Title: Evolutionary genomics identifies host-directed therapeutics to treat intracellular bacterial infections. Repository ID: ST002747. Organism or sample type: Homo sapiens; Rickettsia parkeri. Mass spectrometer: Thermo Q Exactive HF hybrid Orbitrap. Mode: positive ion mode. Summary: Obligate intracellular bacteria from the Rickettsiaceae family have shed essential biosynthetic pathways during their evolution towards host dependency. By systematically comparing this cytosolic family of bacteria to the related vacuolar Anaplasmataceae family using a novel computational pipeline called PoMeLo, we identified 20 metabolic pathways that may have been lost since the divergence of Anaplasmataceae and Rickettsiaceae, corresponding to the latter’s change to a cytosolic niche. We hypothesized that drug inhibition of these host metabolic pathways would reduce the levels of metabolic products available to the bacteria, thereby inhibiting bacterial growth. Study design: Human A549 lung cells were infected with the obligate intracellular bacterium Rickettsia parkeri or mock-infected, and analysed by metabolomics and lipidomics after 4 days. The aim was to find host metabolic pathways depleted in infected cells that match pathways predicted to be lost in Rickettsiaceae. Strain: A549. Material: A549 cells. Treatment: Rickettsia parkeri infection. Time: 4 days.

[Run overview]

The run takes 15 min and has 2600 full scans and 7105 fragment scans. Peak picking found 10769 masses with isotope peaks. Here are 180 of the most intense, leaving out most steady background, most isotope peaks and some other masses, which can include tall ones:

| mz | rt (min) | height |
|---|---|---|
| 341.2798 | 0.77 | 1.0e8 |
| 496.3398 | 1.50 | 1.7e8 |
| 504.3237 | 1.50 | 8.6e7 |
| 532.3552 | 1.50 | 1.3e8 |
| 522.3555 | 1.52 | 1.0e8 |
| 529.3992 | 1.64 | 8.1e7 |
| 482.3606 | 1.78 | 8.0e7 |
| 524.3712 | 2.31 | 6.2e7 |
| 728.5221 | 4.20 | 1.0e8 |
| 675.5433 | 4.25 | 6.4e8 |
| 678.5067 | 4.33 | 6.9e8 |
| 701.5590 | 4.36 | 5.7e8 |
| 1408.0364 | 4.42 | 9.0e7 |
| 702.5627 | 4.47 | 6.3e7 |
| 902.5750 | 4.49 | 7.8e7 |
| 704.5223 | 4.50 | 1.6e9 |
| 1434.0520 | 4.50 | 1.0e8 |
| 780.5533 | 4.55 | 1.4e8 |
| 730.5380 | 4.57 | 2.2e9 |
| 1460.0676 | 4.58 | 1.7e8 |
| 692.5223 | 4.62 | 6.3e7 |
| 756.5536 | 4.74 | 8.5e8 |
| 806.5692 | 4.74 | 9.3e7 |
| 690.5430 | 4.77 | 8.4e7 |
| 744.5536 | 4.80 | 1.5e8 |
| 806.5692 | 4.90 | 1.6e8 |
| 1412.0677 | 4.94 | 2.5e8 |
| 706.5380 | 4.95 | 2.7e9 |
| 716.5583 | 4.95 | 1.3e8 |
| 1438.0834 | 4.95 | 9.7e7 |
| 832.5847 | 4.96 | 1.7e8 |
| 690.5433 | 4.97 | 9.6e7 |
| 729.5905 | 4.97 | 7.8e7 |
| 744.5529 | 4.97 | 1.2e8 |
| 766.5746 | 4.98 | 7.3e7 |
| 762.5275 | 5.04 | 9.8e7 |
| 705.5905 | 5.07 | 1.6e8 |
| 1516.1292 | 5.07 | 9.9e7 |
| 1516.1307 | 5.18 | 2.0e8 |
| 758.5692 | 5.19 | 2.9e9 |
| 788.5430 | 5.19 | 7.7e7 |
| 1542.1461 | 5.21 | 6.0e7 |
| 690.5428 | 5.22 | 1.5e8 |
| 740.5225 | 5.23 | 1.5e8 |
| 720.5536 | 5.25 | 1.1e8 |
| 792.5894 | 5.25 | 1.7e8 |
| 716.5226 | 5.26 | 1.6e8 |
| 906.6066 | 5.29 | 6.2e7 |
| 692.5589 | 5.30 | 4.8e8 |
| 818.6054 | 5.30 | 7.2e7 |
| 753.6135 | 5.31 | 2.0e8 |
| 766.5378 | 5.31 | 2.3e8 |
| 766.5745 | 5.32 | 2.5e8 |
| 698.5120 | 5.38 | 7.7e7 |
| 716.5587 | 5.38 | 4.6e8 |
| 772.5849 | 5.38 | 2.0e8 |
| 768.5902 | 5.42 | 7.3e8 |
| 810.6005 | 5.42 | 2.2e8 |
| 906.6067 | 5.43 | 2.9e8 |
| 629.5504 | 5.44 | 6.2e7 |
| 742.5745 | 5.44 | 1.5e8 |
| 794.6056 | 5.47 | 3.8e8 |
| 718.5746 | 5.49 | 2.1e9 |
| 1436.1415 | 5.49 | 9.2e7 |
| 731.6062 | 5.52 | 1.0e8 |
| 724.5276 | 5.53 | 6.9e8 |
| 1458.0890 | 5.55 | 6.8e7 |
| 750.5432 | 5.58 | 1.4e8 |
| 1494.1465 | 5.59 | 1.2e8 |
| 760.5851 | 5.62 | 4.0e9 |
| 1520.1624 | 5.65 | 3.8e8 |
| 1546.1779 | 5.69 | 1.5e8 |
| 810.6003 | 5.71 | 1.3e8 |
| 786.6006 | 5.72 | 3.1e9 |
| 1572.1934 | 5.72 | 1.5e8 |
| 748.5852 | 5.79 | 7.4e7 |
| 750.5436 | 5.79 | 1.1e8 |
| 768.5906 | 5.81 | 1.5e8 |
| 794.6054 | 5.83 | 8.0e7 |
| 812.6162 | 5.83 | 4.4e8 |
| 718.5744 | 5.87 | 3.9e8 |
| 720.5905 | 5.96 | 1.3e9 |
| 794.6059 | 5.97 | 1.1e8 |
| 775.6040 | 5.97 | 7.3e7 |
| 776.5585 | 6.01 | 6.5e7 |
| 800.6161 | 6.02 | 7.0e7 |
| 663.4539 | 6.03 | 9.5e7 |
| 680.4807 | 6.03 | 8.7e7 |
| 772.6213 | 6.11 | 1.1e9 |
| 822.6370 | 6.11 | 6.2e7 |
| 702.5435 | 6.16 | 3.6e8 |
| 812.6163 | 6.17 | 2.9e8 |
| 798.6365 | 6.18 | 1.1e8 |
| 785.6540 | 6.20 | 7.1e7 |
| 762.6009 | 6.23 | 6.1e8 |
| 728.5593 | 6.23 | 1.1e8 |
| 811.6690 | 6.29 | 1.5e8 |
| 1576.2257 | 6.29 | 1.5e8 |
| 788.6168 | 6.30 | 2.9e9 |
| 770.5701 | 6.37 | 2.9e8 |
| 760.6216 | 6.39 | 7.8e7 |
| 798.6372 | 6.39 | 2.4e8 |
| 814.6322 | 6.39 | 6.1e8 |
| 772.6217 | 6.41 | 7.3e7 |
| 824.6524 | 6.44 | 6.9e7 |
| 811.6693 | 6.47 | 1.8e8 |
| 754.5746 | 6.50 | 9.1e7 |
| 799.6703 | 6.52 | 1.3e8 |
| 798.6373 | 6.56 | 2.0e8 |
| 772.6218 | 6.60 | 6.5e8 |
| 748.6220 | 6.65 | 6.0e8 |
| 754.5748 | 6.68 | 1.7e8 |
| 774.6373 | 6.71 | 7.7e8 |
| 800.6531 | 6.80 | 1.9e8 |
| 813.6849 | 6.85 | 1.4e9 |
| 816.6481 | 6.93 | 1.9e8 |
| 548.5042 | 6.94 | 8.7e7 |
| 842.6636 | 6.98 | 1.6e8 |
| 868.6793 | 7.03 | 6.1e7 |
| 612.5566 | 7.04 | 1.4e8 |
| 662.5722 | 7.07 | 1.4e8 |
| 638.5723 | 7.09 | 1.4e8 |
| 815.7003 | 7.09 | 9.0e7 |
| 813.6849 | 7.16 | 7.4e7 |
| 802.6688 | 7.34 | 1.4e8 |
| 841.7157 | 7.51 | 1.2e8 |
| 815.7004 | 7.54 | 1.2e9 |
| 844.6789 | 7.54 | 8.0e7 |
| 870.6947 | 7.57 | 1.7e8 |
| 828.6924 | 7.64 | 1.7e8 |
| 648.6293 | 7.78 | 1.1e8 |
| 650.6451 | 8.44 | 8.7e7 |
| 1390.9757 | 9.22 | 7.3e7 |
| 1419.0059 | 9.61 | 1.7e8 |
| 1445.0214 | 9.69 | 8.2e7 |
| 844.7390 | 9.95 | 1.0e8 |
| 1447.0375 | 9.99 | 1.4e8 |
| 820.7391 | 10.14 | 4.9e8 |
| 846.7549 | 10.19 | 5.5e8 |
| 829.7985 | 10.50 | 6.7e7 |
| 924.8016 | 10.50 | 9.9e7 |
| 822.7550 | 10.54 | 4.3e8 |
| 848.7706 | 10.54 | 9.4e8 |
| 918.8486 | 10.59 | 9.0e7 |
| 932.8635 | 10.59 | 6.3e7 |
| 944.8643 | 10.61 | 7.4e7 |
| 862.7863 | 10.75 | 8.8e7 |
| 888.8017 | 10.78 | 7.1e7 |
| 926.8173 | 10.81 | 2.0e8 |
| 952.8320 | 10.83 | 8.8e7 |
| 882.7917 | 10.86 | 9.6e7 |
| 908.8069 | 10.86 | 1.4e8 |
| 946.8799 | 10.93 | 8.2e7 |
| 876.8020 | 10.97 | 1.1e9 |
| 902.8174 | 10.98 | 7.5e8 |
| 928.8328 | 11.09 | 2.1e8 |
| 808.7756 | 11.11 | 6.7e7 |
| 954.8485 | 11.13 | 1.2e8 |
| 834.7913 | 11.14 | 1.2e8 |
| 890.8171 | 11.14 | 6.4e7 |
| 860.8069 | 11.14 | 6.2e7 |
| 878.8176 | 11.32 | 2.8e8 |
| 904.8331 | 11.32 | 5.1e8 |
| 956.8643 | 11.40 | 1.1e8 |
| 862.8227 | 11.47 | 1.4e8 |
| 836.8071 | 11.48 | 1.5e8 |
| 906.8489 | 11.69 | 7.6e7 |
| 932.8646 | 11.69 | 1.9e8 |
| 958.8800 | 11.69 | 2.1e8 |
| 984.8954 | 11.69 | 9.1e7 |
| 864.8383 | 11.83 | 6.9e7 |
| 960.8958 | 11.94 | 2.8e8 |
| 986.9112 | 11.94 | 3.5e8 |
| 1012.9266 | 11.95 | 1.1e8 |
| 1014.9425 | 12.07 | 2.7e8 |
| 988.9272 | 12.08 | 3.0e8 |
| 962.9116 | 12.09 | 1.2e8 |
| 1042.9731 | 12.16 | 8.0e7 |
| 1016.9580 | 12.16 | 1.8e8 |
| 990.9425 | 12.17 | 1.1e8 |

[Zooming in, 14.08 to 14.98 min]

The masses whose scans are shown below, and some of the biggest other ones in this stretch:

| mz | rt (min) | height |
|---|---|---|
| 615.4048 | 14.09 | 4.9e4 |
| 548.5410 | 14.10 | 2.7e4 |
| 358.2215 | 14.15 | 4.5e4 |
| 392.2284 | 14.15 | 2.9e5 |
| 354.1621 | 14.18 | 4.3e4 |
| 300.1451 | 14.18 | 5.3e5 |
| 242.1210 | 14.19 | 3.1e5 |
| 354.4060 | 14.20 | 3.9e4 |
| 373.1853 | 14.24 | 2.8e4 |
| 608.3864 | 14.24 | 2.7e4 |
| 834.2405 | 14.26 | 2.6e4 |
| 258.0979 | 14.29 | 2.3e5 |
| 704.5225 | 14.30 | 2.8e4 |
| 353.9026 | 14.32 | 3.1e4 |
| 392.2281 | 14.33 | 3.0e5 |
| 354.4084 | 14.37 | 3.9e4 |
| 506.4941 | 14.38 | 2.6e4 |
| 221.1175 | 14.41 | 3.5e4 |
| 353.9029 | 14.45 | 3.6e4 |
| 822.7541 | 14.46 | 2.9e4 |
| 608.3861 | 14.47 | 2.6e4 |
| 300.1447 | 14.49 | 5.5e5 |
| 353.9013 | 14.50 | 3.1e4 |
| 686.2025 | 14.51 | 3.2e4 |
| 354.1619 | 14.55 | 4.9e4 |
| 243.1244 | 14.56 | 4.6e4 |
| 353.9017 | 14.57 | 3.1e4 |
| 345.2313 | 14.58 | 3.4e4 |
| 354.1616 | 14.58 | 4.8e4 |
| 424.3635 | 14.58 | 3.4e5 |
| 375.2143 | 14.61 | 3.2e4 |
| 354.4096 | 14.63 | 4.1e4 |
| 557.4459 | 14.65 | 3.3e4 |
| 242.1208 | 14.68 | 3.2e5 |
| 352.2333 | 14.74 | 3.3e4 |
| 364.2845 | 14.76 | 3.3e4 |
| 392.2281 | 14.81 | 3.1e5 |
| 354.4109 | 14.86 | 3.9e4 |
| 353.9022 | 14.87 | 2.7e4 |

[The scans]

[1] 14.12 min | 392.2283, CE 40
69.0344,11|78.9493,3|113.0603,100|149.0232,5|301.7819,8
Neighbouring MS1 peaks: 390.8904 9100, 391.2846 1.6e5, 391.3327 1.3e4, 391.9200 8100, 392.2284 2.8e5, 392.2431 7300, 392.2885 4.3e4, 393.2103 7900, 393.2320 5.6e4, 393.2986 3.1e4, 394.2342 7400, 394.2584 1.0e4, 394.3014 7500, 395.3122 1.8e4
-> Tentatively C=C(C)C(=O)OCCOCCOCCOCCOCCOC(=O)C(=C)C or a related isomer (C18H30O8, [M+NH4]+). Estimated probability 0.52.
Ranked candidates for C18H30O8 [M+NH4]+: C=C(C)C(=O)OCCOCCOCCOCCOCCOC(=O)C(=C)C, p=0.37 | none of these, p=0.63
Peak assignments: m/z 69.0344 C4H5O+ | m/z 113.0603 C6H9O2+

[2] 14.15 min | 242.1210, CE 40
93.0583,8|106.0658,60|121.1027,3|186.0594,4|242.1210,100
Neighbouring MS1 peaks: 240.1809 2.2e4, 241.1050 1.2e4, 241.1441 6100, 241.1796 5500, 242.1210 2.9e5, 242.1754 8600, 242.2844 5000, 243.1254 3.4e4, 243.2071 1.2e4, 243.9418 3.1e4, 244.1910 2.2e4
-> Ion C12H20NO2S+, likely [M+H]+ of C12H19NO2S; structure open. Estimated probability 0.78.
Peak assignments: m/z 93.0583 C6H7N+• | m/z 106.0658 C7H8N+ | m/z 121.1027 C9H13+ | m/z 186.0594 C8H12NO2S+ | m/z 242.1210 C12H20NO2S+ precursor

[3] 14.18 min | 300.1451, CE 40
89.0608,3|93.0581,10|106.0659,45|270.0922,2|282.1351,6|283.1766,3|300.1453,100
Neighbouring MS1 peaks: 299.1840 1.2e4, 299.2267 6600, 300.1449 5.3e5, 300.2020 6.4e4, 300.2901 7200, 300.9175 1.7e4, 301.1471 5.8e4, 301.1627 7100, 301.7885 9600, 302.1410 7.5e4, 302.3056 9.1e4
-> Candidate ion formulas, none certain: C14H22NO6+ 0.72. Top candidate: [M+H]+ of C14H21NO6. Assuming C14H22NO6+: fragment formulas: 282.1351 C14H20NO5+, 106.0659 C7H8N+, 89.0608 C4H9O2+. Mass differences fit H2O to 282.1351.

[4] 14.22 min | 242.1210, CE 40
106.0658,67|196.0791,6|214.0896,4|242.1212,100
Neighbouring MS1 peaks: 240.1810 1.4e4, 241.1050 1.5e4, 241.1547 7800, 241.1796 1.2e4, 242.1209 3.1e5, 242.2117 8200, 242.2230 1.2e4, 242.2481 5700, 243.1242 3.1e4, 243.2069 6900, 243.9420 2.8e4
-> Ion C12H20NO2S+, likely [M+H]+ of C12H19NO2S; structure open. A better scan would help confirm this. Estimated probability 0.73.
Peak assignments: m/z 106.0658 C7H8N+ | m/z 242.1212 C12H20NO2S+ precursor

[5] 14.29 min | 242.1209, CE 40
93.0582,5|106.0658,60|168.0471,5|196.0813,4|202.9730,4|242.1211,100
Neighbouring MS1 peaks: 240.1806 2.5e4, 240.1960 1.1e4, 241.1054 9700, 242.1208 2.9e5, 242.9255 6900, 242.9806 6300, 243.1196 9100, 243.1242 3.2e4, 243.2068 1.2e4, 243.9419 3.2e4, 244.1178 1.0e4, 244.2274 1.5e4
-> Ion C12H20NO2S+, likely [M+H]+ of C12H19NO2S; structure open. A better scan would help confirm this. Estimated probability 0.73.
Peak assignments: m/z 106.0658 C7H8N+ | m/z 242.1211 C12H20NO2S+ precursor

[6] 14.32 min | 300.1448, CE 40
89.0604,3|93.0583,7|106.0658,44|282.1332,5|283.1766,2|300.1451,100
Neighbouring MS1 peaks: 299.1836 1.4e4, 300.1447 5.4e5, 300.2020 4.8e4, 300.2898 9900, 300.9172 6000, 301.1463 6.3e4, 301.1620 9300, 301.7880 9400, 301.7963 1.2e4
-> Candidate ion formulas, none certain: C14H22NO6+ 0.77. Top candidate: [M+H]+ of C14H21NO6. Assuming C14H22NO6+: assigned product ions: 106.0658 C7H8N+, 89.0604 C4H9O2+.

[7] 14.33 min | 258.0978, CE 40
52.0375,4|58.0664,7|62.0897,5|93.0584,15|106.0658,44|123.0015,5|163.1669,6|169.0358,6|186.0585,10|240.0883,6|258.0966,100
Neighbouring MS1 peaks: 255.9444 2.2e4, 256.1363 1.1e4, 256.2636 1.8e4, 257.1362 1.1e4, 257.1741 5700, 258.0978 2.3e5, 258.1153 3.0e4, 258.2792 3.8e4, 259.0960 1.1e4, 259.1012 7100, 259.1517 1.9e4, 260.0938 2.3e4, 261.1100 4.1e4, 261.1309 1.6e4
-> Candidate ion formulas, none certain: C11H16NO6+ 0.61. Top candidate: [M+H]+ of C11H15NO6. Assuming C11H16NO6+: peaks explained: 240.0883 C11H14NO5+, 106.0658 C7H8N+, 58.0664 C3H8N+. Mass differences fit H2O to 240.0883.

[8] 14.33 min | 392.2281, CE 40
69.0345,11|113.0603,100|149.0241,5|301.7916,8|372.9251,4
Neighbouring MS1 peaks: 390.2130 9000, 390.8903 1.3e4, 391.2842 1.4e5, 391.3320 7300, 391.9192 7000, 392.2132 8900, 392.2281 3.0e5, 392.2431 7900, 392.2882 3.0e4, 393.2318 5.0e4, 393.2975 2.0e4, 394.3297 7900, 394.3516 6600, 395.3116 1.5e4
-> Tentatively C=C(C)C(=O)OCCOCCOCCOCCOCCOC(=O)C(=C)C or a related isomer (C18H30O8, [M+NH4]+). Estimated probability 0.52.
Ranked candidates for C18H30O8 [M+NH4]+: C=C(C)C(=O)OCCOCCOCCOCCOCCOC(=O)C(=C)C, p=0.37 | none of these, p=0.63
Peak assignments: m/z 69.0345 C4H5O+ | m/z 113.0603 C6H9O2+ | m/z 149.0241 C8H5O3+

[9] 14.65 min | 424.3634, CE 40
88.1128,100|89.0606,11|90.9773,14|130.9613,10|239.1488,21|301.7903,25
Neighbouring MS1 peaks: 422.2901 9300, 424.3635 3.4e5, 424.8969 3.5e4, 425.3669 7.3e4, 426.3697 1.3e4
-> Best ion formula, uncertain: C22H50NO6+. Estimated probability 0.87. Class: Organooxygen compounds. A better scan would help confirm this.

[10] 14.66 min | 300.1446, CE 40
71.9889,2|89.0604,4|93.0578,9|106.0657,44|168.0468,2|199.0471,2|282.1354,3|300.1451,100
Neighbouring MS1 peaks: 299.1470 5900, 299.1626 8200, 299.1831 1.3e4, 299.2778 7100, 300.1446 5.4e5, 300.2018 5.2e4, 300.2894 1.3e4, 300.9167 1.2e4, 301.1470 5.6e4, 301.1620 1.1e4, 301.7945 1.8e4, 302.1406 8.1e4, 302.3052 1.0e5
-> Candidate ion formulas, none certain: C14H22NO6+ 0.89. Top candidate: [M+H]+ of C14H21NO6. Assuming C14H22NO6+: peaks explained: 282.1354 C14H20NO5+, 106.0657 C7H8N+, 89.0604 C4H9O2+.

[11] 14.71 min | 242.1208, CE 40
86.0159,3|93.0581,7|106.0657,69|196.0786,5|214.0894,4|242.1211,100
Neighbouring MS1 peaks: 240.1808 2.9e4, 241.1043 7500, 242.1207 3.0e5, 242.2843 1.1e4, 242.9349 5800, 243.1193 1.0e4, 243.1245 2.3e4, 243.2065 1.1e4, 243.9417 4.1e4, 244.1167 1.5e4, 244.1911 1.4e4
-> Ion C12H20NO2S+, likely [M+H]+ of C12H19NO2S; structure open. A better scan would help confirm this. Estimated probability 0.90.
Peak assignments: m/z 93.0581 C6H7N+• | m/z 106.0657 C7H8N+ | m/z 242.1211 C12H20NO2S+ precursor

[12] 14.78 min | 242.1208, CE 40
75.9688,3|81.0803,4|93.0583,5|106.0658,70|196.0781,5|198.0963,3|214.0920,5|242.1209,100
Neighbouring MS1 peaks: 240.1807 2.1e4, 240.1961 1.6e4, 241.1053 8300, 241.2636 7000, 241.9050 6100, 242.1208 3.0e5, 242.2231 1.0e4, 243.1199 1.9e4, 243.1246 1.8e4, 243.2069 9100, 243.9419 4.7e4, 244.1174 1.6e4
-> Candidate ion formulas, none certain: C12H20NO2S+ 0.78. Top candidate: [M+H]+ of C12H19NO2S. Assuming C12H20NO2S+: peaks explained: 198.0963 C10H16NOS+, 106.0658 C7H8N+.

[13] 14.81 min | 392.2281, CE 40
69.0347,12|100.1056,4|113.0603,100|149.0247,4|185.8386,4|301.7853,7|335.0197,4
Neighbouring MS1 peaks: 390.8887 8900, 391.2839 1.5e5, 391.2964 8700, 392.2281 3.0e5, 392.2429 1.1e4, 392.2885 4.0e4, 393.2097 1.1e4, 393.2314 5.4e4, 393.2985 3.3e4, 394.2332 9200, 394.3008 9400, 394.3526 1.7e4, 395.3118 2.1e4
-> Tentatively C=C(C)C(=O)OCCOCCOCCOCCOCCOC(=O)C(=C)C or a related isomer (C18H30O8, [M+NH4]+). Estimated probability 0.52.
Ranked candidates for C18H30O8 [M+NH4]+: C=C(C)C(=O)OCCOCCOCCOCCOCCOC(=O)C(=C)C, p=0.37 | none of these, p=0.63
Peak assignments: m/z 69.0347 C4H5O+ | m/z 113.0603 C6H9O2+

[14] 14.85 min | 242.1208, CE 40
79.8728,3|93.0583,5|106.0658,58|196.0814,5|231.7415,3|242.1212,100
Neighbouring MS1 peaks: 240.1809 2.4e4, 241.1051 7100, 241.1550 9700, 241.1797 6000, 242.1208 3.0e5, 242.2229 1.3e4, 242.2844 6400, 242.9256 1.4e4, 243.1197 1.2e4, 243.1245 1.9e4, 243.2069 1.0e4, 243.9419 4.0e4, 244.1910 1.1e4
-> Best ion formula, uncertain: C12H20NO2S+. Estimated probability 0.84. Class: Benzene and substituted derivatives. A better scan would help confirm this.
Peak assignments: m/z 106.0658 C7H8N+ | m/z 242.1212 C12H20NO2S+ precursor

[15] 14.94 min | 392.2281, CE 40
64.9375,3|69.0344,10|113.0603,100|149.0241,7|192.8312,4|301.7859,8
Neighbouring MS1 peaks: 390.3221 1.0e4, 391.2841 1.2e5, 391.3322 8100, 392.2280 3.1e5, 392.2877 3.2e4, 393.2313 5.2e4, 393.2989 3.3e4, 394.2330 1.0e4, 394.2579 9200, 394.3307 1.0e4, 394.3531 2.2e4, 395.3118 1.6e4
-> Tentatively C=C(C)C(=O)OCCOCCOCCOCCOCCOC(=O)C(=C)C or a related isomer (C18H30O8, [M+NH4]+). Estimated probability 0.52.
Ranked candidates for C18H30O8 [M+NH4]+: C=C(C)C(=O)OCCOCCOCCOCCOCCOC(=O)C(=C)C, p=0.37 | none of these, p=0.63
Peak assignments: m/z 69.0344 C4H5O+ | m/z 113.0603 C6H9O2+ | m/z 149.0241 C8H5O3+

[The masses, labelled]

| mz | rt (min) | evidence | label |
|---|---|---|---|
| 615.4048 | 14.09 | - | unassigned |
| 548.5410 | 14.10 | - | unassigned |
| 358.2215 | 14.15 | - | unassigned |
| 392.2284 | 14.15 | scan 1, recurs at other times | tentatively C=C(C)C(=O)OCCOCCOCCOCCOCCOC(=O)C(=C)C or an isomer, C18H30O8 [M+NH4]+, usually a lab contaminant (perhaps background, or a peak's tail) |
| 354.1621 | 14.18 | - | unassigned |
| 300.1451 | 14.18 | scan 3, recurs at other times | unassigned (perhaps background, or a peak's tail) |
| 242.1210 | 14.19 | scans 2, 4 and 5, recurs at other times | probably C12H19NO2S [M+H]+ (perhaps background, or a peak's tail) |
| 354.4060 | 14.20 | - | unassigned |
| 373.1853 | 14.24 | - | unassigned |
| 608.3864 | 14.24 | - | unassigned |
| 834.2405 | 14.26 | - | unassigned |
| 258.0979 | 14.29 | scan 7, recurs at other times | unassigned (perhaps background, or a peak's tail) |
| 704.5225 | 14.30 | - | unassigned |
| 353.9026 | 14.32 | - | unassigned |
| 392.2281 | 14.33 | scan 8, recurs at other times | tentatively C=C(C)C(=O)OCCOCCOCCOCCOCCOC(=O)C(=C)C or an isomer, C18H30O8 [M+NH4]+, usually a lab contaminant (perhaps background, or a peak's tail) |
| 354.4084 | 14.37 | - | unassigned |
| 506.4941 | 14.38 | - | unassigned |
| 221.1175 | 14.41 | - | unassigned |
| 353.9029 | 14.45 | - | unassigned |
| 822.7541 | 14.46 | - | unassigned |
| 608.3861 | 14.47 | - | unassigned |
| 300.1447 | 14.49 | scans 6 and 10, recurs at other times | unassigned (perhaps background, or a peak's tail) |
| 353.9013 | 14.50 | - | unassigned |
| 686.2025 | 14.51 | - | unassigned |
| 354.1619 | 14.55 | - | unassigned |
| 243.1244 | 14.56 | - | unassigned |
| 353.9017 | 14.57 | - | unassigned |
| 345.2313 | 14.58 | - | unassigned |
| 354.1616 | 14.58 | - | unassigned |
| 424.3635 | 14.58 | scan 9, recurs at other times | tentatively C22H50NO6+ (perhaps background, or a peak's tail) |
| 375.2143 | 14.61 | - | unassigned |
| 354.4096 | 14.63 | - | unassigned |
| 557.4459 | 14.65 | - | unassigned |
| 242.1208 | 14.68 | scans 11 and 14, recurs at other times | probably C12H19NO2S [M+H]+ (perhaps background, or a peak's tail) |
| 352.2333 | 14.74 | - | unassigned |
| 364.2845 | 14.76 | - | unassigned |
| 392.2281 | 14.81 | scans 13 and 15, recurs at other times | tentatively C=C(C)C(=O)OCCOCCOCCOCCOCCOC(=O)C(=C)C or an isomer, C18H30O8 [M+NH4]+, usually a lab contaminant (perhaps background, or a peak's tail) |
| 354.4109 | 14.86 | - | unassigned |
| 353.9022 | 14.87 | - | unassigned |